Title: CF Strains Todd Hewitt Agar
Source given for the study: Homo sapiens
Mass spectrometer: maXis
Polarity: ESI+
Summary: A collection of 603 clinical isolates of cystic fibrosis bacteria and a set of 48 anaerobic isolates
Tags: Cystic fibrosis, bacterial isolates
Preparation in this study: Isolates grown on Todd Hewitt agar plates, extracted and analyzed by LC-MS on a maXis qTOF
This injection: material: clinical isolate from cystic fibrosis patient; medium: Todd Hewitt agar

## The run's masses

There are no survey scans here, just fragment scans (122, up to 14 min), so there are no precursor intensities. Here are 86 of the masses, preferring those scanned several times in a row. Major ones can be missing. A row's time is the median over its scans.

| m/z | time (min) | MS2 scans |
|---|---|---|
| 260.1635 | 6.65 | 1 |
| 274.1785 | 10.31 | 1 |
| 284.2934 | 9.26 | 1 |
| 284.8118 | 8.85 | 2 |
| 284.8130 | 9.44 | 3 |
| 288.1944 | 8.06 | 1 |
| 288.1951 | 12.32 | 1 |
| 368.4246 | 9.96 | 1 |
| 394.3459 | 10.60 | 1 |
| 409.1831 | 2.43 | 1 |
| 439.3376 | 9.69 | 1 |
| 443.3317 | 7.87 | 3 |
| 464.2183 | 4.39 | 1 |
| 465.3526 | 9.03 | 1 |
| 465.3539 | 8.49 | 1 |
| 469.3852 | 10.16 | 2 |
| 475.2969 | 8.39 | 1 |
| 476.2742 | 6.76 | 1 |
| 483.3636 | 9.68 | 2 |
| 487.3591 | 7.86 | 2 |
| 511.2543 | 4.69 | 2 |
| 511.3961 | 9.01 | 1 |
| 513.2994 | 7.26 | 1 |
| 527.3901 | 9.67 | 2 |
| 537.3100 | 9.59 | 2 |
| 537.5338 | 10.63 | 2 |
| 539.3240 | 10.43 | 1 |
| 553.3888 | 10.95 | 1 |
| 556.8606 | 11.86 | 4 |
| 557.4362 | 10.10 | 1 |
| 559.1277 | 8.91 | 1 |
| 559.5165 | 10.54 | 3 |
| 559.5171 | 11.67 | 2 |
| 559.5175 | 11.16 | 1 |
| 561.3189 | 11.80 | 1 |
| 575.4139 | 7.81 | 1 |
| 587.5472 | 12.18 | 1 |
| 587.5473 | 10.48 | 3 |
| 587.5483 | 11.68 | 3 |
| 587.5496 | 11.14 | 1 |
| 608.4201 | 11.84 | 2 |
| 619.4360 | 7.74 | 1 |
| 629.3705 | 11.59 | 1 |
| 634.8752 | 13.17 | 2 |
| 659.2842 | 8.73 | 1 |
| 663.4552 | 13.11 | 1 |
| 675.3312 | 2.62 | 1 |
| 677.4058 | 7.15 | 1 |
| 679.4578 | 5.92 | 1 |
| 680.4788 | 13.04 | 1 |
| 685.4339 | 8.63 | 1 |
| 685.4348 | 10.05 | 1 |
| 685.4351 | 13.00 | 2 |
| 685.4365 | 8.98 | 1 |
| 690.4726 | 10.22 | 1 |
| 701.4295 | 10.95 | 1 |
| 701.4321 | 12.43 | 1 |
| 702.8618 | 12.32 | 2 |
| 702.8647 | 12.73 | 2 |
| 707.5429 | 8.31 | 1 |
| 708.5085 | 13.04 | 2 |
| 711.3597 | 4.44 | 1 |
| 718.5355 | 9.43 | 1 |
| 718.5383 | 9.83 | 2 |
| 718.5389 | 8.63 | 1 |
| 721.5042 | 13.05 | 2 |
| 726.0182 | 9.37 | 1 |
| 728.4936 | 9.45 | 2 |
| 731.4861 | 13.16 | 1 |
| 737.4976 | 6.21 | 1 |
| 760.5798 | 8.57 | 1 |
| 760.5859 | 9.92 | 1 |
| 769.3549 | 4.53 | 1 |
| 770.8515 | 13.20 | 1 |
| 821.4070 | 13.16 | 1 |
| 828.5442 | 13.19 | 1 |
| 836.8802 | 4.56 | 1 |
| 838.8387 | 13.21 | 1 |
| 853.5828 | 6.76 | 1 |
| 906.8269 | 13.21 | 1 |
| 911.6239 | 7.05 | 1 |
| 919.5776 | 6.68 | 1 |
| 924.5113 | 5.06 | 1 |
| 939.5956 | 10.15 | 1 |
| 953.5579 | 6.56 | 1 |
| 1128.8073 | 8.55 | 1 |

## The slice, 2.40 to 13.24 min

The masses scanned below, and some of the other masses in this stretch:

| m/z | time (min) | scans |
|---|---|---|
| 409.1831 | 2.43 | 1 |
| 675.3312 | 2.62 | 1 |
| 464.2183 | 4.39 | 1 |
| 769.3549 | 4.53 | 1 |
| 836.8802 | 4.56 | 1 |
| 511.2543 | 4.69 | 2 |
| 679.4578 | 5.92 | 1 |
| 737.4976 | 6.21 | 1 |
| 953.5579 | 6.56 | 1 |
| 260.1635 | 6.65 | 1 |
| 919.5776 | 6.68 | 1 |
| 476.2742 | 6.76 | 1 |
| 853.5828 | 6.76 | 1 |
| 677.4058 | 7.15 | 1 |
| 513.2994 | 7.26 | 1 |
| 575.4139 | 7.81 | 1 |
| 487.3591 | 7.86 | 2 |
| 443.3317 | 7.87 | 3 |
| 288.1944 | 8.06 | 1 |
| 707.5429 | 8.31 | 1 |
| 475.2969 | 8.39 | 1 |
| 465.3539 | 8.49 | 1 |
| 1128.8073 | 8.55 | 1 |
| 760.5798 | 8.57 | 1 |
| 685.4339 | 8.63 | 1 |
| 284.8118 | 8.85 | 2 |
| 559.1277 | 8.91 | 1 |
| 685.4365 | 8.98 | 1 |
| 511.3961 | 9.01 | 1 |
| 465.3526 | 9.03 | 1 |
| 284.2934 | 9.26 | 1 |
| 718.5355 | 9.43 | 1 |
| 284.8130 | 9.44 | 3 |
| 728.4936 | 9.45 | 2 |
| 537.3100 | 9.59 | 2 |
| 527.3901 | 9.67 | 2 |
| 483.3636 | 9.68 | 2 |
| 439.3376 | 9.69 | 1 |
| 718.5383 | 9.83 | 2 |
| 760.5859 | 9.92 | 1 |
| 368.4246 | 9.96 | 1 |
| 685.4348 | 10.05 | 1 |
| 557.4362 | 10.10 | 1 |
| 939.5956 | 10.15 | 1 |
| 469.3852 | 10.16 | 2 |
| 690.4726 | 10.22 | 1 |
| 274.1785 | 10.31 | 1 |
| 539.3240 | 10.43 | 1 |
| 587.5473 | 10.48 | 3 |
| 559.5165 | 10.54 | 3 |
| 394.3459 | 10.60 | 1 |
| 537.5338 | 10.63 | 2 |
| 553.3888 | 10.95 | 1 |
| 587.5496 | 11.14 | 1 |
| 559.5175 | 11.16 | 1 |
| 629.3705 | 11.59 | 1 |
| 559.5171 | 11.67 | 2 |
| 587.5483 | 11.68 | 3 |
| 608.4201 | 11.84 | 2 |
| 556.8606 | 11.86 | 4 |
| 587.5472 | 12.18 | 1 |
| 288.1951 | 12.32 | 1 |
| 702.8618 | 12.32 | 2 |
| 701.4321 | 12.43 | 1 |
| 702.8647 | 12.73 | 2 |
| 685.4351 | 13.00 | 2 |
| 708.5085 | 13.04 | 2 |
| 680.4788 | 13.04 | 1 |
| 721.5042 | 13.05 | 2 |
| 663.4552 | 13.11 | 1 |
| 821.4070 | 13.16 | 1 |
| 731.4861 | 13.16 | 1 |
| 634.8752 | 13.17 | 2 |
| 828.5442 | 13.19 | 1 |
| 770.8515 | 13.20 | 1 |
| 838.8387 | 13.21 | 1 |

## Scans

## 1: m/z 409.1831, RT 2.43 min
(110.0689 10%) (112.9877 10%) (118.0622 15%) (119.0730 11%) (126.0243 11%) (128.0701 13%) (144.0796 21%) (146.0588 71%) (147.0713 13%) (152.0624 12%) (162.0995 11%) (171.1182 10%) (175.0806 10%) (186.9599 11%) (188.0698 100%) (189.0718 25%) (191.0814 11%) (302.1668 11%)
Ion C22H25N4O4+, likely [M+H]+ of C22H24N4O4; structure open. This scan alone may not settle the call. (p = 0.78).
Fragment ions: m/z 112.9877 C4HO4+; m/z 128.0701 C6H10NO2+; m/z 144.0796 C10H10N+; m/z 146.0588 C9H8NO+; m/z 175.0806 C5H11N4O3+; m/z 188.0698 C11H10NO2+; m/z 191.0814 C10H11N2O2+

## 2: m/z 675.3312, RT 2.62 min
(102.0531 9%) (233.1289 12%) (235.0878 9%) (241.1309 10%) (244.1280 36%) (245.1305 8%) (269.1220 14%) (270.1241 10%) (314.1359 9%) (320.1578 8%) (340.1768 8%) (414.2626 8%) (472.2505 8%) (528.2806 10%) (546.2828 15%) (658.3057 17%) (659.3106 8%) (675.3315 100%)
Mass differences fit NH3 to 658.3057, C8H13NO5 to 472.2505.

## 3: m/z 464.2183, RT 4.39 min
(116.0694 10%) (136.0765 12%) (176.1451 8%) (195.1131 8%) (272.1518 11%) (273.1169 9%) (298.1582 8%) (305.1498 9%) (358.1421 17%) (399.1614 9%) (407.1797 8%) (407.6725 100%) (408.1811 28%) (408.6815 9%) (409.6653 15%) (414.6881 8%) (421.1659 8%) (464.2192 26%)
Low-mass fragments fit 136.0765 C8H10NO+, 116.0694 C5H10NO2+.

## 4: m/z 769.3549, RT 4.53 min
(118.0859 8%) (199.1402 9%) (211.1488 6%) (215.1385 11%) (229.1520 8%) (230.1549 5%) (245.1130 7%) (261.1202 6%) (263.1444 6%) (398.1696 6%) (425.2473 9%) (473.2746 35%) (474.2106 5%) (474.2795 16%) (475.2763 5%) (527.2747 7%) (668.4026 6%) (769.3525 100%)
Ion C39H50N6NaO9+, likely [M+Na]+ of C39H50N6O9; structure open. This ion alone may not settle the call. (p = 0.75).
Fragment ions: m/z 118.0859 C5H12NO2+; m/z 199.1402 C8H20N2NaO2+; m/z 211.1488 C16H19+; m/z 230.1549 C15H20NO+; m/z 769.3525 C39H50N6NaO9+ (precursor)

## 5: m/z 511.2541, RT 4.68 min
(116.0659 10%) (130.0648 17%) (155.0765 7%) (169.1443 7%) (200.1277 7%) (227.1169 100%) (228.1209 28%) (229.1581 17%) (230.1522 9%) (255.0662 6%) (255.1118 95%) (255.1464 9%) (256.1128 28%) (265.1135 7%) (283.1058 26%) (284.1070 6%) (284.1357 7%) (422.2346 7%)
Ion C27H35N4O6+, likely [M+H]+ of C27H34N4O6; structure open. This scan alone may not settle the call. (p = 0.88).
Fragment ions: m/z 130.0648 C9H8N+; m/z 169.1443 C8H17N4+; m/z 200.1277 C10H18NO3+; m/z 227.1169 C14H15N2O+; m/z 229.1581 C16H21O+; m/z 230.1522 C15H20NO+; m/z 255.1118 C15H15N2O2+; m/z 265.1135 C8H17N4O6+; m/z 283.1058 C16H15N2O3+; m/z 422.2346 C26H32NO4+

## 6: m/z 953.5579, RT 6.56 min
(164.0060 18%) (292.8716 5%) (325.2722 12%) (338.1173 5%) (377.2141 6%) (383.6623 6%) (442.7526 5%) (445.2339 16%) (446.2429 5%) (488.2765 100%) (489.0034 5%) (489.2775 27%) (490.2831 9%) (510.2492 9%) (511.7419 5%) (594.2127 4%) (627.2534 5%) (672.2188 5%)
Likely the lipid LPE 17:1 (C22H44NO7P, [2M+Na]+). This ion alone may not settle the call. (p = 0.73)

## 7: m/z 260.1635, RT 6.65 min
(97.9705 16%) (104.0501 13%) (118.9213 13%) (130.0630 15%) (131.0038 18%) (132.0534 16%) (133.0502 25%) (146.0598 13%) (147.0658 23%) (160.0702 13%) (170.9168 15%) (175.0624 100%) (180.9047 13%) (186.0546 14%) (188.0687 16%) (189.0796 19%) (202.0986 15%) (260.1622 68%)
The ion is C16H22NO2+. This scan alone may not settle the call. Much of the strong signal is not assigned to this ion.

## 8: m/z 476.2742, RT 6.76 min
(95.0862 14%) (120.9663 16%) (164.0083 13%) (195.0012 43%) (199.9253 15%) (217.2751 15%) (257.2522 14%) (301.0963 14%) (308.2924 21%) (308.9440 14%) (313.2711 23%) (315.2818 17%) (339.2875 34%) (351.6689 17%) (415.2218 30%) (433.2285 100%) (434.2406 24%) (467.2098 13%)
Tentatively the lipid LPE 16:0 (C21H44NO7P, [M+Na]+). (p = 0.58).
Fragment ions: m/z 95.0862 C7H11+; m/z 164.0083 C2H8NNaO4P+; m/z 195.0012 C3H9NaO6P+; m/z 313.2711 C19H37O3+; m/z 339.2875 C19H40NaO3+; m/z 415.2218 C19H37NaO6P+; m/z 433.2285 C19H39NaO7P+

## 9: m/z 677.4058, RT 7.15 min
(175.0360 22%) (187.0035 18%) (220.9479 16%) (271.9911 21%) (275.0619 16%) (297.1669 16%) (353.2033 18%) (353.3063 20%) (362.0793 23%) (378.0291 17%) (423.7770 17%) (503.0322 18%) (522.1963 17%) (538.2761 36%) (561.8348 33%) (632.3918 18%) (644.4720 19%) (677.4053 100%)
Best ion formula, uncertain: C34H61O13+. This scan alone may not settle the call. Much of the strong signal is not assigned to this ion.

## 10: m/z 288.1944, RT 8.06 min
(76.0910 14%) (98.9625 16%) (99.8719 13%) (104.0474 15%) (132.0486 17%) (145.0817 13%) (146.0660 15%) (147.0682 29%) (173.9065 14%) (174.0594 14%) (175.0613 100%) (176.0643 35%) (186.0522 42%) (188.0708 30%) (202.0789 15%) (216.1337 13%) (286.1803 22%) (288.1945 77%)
Best ion formula, uncertain: C18H26NO2+. Much of the strong signal is not assigned to this ion.

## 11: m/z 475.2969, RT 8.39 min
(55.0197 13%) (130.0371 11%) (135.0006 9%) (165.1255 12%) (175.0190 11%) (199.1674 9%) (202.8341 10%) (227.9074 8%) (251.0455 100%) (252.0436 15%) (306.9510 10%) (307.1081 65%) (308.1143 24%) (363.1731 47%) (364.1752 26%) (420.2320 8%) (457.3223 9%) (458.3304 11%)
Best ion formula, uncertain: C28H44O4P+. (p = 0.83). Likely class: Organic phosphoric acids and derivatives.
Fragment ions: m/z 165.1255 C11H17O+; m/z 251.0455 C12H12O4P+; m/z 307.1081 C16H20O4P+; m/z 363.1731 C20H28O4P+
Possible structures for C28H43O4P [M+H]+ (probability): CC(C)(C)CC(C)(C)c1ccc(OP(=O)(O)Oc2ccc(C(C)(C)CC(C)(C)C)cc2)cc1: 30%; bis(4-tert-butylphenyl) 2-ethylhexyl phosphate, CCCCC(CC)COP(=O)(Oc1ccc(C(C)(C)C)cc1)Oc1ccc(C(C)(C)C)cc1: 24%; 2-hexyldecyl diphenyl phosphate, CCCCCCCCC(CCCCCC)COP(=O)(Oc1ccccc1)Oc1ccccc1: 6%; other: 40%

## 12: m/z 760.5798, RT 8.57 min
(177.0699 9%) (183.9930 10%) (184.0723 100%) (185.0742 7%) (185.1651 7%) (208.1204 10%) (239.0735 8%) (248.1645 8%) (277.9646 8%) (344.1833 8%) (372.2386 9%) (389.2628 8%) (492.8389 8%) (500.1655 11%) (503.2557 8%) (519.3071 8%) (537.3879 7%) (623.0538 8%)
Likely the lipid PC 34:1 (C42H82NO8P, [M+H]+). (p = 0.72).
Fragment ions: m/z 177.0699 C14H9+; m/z 184.0723 C5H15NO4P+; m/z 248.1645 C15H22NO2+; m/z 519.3071 C26H48O8P+; m/z 537.3879 C28H58O7P+

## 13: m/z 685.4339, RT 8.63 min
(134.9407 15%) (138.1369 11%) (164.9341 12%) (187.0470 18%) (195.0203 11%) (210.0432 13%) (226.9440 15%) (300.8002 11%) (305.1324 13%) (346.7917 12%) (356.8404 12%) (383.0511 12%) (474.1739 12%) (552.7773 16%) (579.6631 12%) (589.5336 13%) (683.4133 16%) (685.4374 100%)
The ion is C42H63NaO4P+. This ion alone may not settle the call.

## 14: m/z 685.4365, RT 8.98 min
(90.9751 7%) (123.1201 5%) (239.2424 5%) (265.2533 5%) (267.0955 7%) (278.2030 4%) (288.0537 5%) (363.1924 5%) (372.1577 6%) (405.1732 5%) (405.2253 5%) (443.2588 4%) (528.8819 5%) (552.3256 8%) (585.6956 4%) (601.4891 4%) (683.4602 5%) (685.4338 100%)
The ion is C42H63NaO4P+. This ion alone may not settle the call.

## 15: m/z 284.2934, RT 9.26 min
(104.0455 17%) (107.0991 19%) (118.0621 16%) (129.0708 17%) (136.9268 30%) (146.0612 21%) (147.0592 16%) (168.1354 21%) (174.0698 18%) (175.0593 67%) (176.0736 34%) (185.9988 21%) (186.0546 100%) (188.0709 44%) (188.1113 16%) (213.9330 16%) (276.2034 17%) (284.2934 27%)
Best ion formula, uncertain: C18H38NO+. This scan alone may not settle the call. Much of the strong signal is not assigned to this ion.

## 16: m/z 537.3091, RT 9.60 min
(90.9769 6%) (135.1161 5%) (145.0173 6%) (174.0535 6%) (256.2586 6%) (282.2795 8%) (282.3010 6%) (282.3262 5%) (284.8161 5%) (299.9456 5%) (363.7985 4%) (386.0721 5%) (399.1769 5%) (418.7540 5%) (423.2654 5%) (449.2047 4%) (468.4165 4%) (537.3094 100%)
Best ion formula, uncertain: C31H47NaO4P+. This ion alone may not settle the call.

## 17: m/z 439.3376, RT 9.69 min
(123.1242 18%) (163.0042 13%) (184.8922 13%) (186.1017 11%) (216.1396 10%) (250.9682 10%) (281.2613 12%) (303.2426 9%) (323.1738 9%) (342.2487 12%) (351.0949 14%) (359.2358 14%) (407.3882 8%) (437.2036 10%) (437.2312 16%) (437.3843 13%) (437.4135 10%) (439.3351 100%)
Best ion formula, uncertain: C24H48NaO5+. This ion alone may not settle the call.

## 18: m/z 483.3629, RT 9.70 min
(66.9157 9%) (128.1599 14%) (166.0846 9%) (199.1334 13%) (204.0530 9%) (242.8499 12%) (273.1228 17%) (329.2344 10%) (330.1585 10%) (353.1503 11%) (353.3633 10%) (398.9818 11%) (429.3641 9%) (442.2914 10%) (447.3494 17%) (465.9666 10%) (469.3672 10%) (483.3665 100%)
Best ion formula, uncertain: C26H52NaO6+. This ion alone may not settle the call.

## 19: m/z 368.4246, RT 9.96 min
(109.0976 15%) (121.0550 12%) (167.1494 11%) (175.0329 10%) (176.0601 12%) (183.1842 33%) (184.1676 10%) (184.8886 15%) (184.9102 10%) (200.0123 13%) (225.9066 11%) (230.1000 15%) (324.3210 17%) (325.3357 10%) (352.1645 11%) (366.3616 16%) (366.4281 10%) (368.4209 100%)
Best ion formula, uncertain: C25H54N+. This scan alone may not settle the call. Much of the strong signal is not assigned to this ion.

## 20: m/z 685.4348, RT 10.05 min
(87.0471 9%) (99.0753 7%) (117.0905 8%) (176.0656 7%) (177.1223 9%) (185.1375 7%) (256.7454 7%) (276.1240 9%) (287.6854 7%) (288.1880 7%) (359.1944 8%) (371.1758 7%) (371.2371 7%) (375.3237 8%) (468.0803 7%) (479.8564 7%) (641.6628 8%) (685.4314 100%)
Best ion formula, uncertain: C42H63NaO4P+. This ion alone may not settle the call.

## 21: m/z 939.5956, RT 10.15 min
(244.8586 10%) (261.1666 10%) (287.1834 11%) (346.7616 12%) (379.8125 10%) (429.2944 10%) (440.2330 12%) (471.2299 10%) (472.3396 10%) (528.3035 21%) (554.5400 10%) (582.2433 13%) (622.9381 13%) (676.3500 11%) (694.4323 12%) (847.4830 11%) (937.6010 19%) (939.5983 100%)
Best ion formula, uncertain: C56H84NaO10+. This ion alone may not settle the call.

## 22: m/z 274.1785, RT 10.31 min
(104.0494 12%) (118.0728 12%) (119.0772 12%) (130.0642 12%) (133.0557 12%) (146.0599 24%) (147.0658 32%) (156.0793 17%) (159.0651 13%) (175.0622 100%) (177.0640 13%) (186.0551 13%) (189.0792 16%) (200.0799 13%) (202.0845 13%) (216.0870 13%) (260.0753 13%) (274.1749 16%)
Ion C17H24NO2+, likely [M+H]+ of C17H23NO2; structure open.

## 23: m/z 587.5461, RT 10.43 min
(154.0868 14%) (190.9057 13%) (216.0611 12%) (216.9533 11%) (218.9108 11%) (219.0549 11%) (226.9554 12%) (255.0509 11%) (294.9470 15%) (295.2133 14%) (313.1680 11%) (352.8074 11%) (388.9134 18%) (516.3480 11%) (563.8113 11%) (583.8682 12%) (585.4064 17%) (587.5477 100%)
Best ion formula, uncertain: C36H72N2NaO2+. This ion alone may not settle the call. Much of the strong signal is not assigned to this ion.

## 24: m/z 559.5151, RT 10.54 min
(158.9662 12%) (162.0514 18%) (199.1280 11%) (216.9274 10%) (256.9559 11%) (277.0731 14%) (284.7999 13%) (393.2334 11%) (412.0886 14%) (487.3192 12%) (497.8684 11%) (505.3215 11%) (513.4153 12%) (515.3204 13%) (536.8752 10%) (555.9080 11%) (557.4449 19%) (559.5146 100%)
Best ion formula, uncertain: C34H68N2NaO2+. This ion alone may not settle the call. Much of the strong signal is not assigned to this ion.

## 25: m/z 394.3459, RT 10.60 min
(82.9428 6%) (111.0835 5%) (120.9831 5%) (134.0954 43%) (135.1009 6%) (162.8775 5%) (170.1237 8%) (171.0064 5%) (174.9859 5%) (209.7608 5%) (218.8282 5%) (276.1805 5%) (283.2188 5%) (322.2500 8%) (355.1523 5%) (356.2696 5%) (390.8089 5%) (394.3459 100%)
[M+H]+ of C28H43N; a weak lead is DODPA, CC(C)(C)CC(C)(C)c1ccc(Nc2ccc(C(C)(C)CC(C)(C)C)cc2)cc1 or something close to it.

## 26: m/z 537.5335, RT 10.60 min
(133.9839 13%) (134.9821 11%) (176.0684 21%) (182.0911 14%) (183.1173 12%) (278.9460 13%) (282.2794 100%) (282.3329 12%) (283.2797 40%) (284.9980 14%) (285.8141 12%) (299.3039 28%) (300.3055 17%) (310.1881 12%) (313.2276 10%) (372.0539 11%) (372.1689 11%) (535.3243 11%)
Best ion formula, uncertain: C34H69N2O2+. Much of the strong signal is not assigned to this ion.

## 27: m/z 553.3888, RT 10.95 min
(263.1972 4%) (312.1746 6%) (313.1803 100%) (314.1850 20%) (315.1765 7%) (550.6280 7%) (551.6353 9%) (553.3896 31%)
Best ion formula, uncertain: C30H58NaO5S+. (p = 0.67).
Fragment ions: m/z 263.1972 C15H28NaO2+; m/z 553.3896 C30H58NaO5S+ (precursor)
Possible structures for C30H58O5S [M+Na]+ (probability): Didodecyl 3,3'-sulphinylbispropionate, CCCCCCCCCCCCOC(=O)CC[S+]([O-])CCC(=O)OCCCCCCCCCCCC: 35%; other: 65%

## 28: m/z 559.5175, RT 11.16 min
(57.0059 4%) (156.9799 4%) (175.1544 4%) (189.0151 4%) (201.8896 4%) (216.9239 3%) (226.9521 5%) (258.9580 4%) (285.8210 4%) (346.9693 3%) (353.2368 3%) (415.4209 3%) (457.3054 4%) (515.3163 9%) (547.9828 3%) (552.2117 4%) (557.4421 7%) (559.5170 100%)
Best ion formula, uncertain: C34H68N2NaO2+. This ion alone may not settle the call.

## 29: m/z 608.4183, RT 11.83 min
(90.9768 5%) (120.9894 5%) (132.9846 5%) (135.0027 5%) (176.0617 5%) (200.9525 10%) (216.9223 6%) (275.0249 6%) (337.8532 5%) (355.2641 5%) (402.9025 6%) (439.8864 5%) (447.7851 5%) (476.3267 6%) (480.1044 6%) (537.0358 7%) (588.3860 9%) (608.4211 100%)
Best ion formula, uncertain: C36H60NNaO3P+. This ion alone may not settle the call.

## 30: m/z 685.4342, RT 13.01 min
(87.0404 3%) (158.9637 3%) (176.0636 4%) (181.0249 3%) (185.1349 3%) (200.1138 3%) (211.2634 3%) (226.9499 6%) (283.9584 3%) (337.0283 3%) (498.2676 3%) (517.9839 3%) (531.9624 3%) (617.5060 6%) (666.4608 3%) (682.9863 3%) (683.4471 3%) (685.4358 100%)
The ion is C42H63NaO4P+. This ion alone may not settle the call.

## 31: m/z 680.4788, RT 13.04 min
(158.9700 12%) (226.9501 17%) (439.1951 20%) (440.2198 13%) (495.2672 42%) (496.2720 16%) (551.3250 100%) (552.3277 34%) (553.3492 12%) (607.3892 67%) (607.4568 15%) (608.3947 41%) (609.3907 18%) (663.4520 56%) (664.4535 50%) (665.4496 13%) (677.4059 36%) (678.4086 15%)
Best ion formula, uncertain: C42H67NO4P+. (p = 0.59).
Fragment ions: m/z 495.2672 C30H40O4P+; m/z 551.3250 C34H48O4P+; m/z 607.3892 C38H56O4P+; m/z 663.4520 C42H64O4P+

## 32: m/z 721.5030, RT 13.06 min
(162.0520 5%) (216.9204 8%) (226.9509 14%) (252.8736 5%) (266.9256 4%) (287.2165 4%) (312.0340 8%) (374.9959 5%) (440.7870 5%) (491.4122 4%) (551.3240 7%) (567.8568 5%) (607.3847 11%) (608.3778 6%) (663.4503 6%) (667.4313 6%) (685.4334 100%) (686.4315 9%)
Best ion formula, uncertain: C38H74O10P+. This scan alone may not settle the call. Much of the strong signal is not assigned to this ion.

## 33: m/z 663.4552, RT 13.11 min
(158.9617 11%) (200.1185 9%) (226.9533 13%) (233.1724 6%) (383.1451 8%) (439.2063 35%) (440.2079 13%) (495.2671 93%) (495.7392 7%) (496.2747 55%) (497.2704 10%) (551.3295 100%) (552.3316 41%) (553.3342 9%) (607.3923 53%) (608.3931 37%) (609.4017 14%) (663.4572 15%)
C42H63O4P, [M+H]+: Tris(2,4-di-tert-butylphenyl)phosphate or an isomer (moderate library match). CC(C)(C)c1ccc(OP(=O)(Oc2ccc(C(C)(C)C)cc2C(C)(C)C)Oc2ccc(C(C)(C)C)cc2C(C)(C)C)c(C(C)(C)C)c1. (Organic phosphoric acids and derivatives).
Fragment ions: m/z 495.2671 C30H40O4P+; m/z 551.3295 C34H48O4P+; m/z 607.3923 C38H56O4P+; m/z 609.4017 C38H58O4P+; m/z 663.4572 C42H64O4P+ (precursor)

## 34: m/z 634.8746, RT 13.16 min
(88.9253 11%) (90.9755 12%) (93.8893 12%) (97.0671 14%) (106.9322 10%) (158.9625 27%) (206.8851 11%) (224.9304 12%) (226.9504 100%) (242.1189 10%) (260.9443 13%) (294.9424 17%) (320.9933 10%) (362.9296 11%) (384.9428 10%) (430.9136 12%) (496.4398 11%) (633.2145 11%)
Likely salt cluster ion. This scan alone may not settle the call. (p = 0.78)

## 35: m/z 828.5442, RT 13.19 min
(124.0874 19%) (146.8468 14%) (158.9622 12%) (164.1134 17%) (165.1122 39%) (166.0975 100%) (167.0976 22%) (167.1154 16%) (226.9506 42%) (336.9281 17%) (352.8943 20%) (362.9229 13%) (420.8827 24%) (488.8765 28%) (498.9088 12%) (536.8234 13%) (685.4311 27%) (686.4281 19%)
No annotation.

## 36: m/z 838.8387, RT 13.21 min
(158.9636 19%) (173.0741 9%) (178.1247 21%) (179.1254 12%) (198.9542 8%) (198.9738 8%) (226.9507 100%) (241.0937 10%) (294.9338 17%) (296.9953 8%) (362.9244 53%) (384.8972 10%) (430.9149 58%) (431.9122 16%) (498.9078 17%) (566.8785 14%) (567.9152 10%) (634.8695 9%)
Likely salt cluster ion. This scan alone may not settle the call. (p = 0.70)

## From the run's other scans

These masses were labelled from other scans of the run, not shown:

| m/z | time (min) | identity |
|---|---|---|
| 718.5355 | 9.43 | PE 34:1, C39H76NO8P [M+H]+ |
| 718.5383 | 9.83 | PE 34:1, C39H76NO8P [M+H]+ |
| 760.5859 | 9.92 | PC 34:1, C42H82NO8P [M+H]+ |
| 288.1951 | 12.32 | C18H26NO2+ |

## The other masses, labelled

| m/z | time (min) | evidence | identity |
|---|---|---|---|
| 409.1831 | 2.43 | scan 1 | probably C22H24N4O4 [M+H]+ |
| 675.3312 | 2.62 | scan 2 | not assigned |
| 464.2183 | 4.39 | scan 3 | not assigned |
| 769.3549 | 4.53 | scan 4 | probably C39H50N6O9 [M+Na]+ |
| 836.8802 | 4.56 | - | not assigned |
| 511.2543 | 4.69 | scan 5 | probably C27H34N4O6 [M+H]+ |
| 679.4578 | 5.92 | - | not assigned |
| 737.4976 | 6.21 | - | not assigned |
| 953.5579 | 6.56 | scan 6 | likely LPE 17:1, C22H44NO7P [2M+Na]+ |
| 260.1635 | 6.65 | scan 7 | probably C16H22NO2+ (the spectrum may be mixed) |
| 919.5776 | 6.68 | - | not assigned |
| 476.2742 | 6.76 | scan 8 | tentatively LPE 16:0, C21H44NO7P [M+Na]+ |
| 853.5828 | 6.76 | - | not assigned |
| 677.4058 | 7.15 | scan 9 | tentatively C34H61O13+ (the spectrum may be mixed) |
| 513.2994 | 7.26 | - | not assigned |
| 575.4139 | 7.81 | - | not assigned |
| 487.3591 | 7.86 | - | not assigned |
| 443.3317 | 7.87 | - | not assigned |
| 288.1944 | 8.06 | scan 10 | tentatively C18H26NO2+ (the spectrum may be mixed) |
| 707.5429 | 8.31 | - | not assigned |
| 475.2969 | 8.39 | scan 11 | tentatively C28H44O4P+ |
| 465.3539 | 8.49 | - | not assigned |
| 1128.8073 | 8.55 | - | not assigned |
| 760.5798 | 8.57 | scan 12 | likely PC 34:1, C42H82NO8P [M+H]+ |
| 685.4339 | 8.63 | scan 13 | probably C42H63NaO4P+ |
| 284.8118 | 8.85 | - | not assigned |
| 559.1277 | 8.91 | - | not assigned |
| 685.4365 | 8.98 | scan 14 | probably C42H63NaO4P+ |
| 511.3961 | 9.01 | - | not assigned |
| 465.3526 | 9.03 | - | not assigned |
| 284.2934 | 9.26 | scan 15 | tentatively C18H38NO+ (the spectrum may be mixed) |
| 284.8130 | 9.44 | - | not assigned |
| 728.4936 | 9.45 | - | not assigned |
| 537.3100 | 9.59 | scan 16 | tentatively C31H47NaO4P+ |
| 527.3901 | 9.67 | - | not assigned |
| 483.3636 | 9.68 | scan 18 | tentatively C26H52NaO6+ |
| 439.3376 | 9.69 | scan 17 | tentatively C24H48NaO5+ |
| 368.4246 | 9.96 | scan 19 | tentatively C25H54N+ (the spectrum may be mixed) |
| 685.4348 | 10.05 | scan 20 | tentatively C42H63NaO4P+ |
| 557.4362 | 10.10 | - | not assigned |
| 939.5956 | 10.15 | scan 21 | tentatively C56H84NaO10+ |
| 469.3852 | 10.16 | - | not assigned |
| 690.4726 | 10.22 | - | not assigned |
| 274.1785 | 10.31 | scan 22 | probably C17H23NO2 [M+H]+ |
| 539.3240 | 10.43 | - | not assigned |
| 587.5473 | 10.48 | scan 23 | tentatively C36H72N2NaO2+ (the spectrum may be mixed) |
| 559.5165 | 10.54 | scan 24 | tentatively C34H68N2NaO2+ (the spectrum may be mixed) |
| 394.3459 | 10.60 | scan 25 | tentatively DODPA or an isomer, C28H43N [M+H]+, usually a lab contaminant |
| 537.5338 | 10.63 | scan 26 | tentatively C34H69N2O2+ (the spectrum may be mixed) |
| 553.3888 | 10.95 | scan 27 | tentatively C30H58NaO5S+ |
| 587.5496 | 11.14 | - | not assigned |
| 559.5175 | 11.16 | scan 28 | tentatively C34H68N2NaO2+ |
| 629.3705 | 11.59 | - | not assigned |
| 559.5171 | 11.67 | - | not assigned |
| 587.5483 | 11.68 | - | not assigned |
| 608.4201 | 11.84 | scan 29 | tentatively C36H60NNaO3P+ |
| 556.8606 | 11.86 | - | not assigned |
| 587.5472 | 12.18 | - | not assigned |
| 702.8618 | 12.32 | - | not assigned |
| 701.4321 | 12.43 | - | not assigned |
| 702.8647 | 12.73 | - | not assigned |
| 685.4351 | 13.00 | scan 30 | probably C42H63NaO4P+ |
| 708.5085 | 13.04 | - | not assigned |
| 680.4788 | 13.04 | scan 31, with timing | probably [M+NH4]+ of the molecule that gives 663.4552 (tentatively Tris(2,4-di-tert-butylphenyl)phosphate or an isomer), usually a lab contaminant |
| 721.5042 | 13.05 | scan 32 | tentatively C38H74O10P+ (the spectrum may be mixed) |
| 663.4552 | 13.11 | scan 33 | tentatively Tris(2,4-di-tert-butylphenyl)phosphate or an isomer, C42H63O4P [M+H]+, usually a lab contaminant |
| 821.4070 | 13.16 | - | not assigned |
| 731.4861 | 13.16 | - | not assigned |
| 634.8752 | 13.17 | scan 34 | probably a salt cluster ion |
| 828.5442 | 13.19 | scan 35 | not assigned |
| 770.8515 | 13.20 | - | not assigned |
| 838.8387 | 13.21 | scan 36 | probably a salt cluster ion |

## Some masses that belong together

- At 13.11 min, 2 masses probably come from one molecule, tentatively Tris(2,4-di-tert-butylphenyl)phosphate or an isomer (C42H63O4P), usually a lab contaminant: 663.4552 [M+H]+ and 680.4788 [M+NH4]+.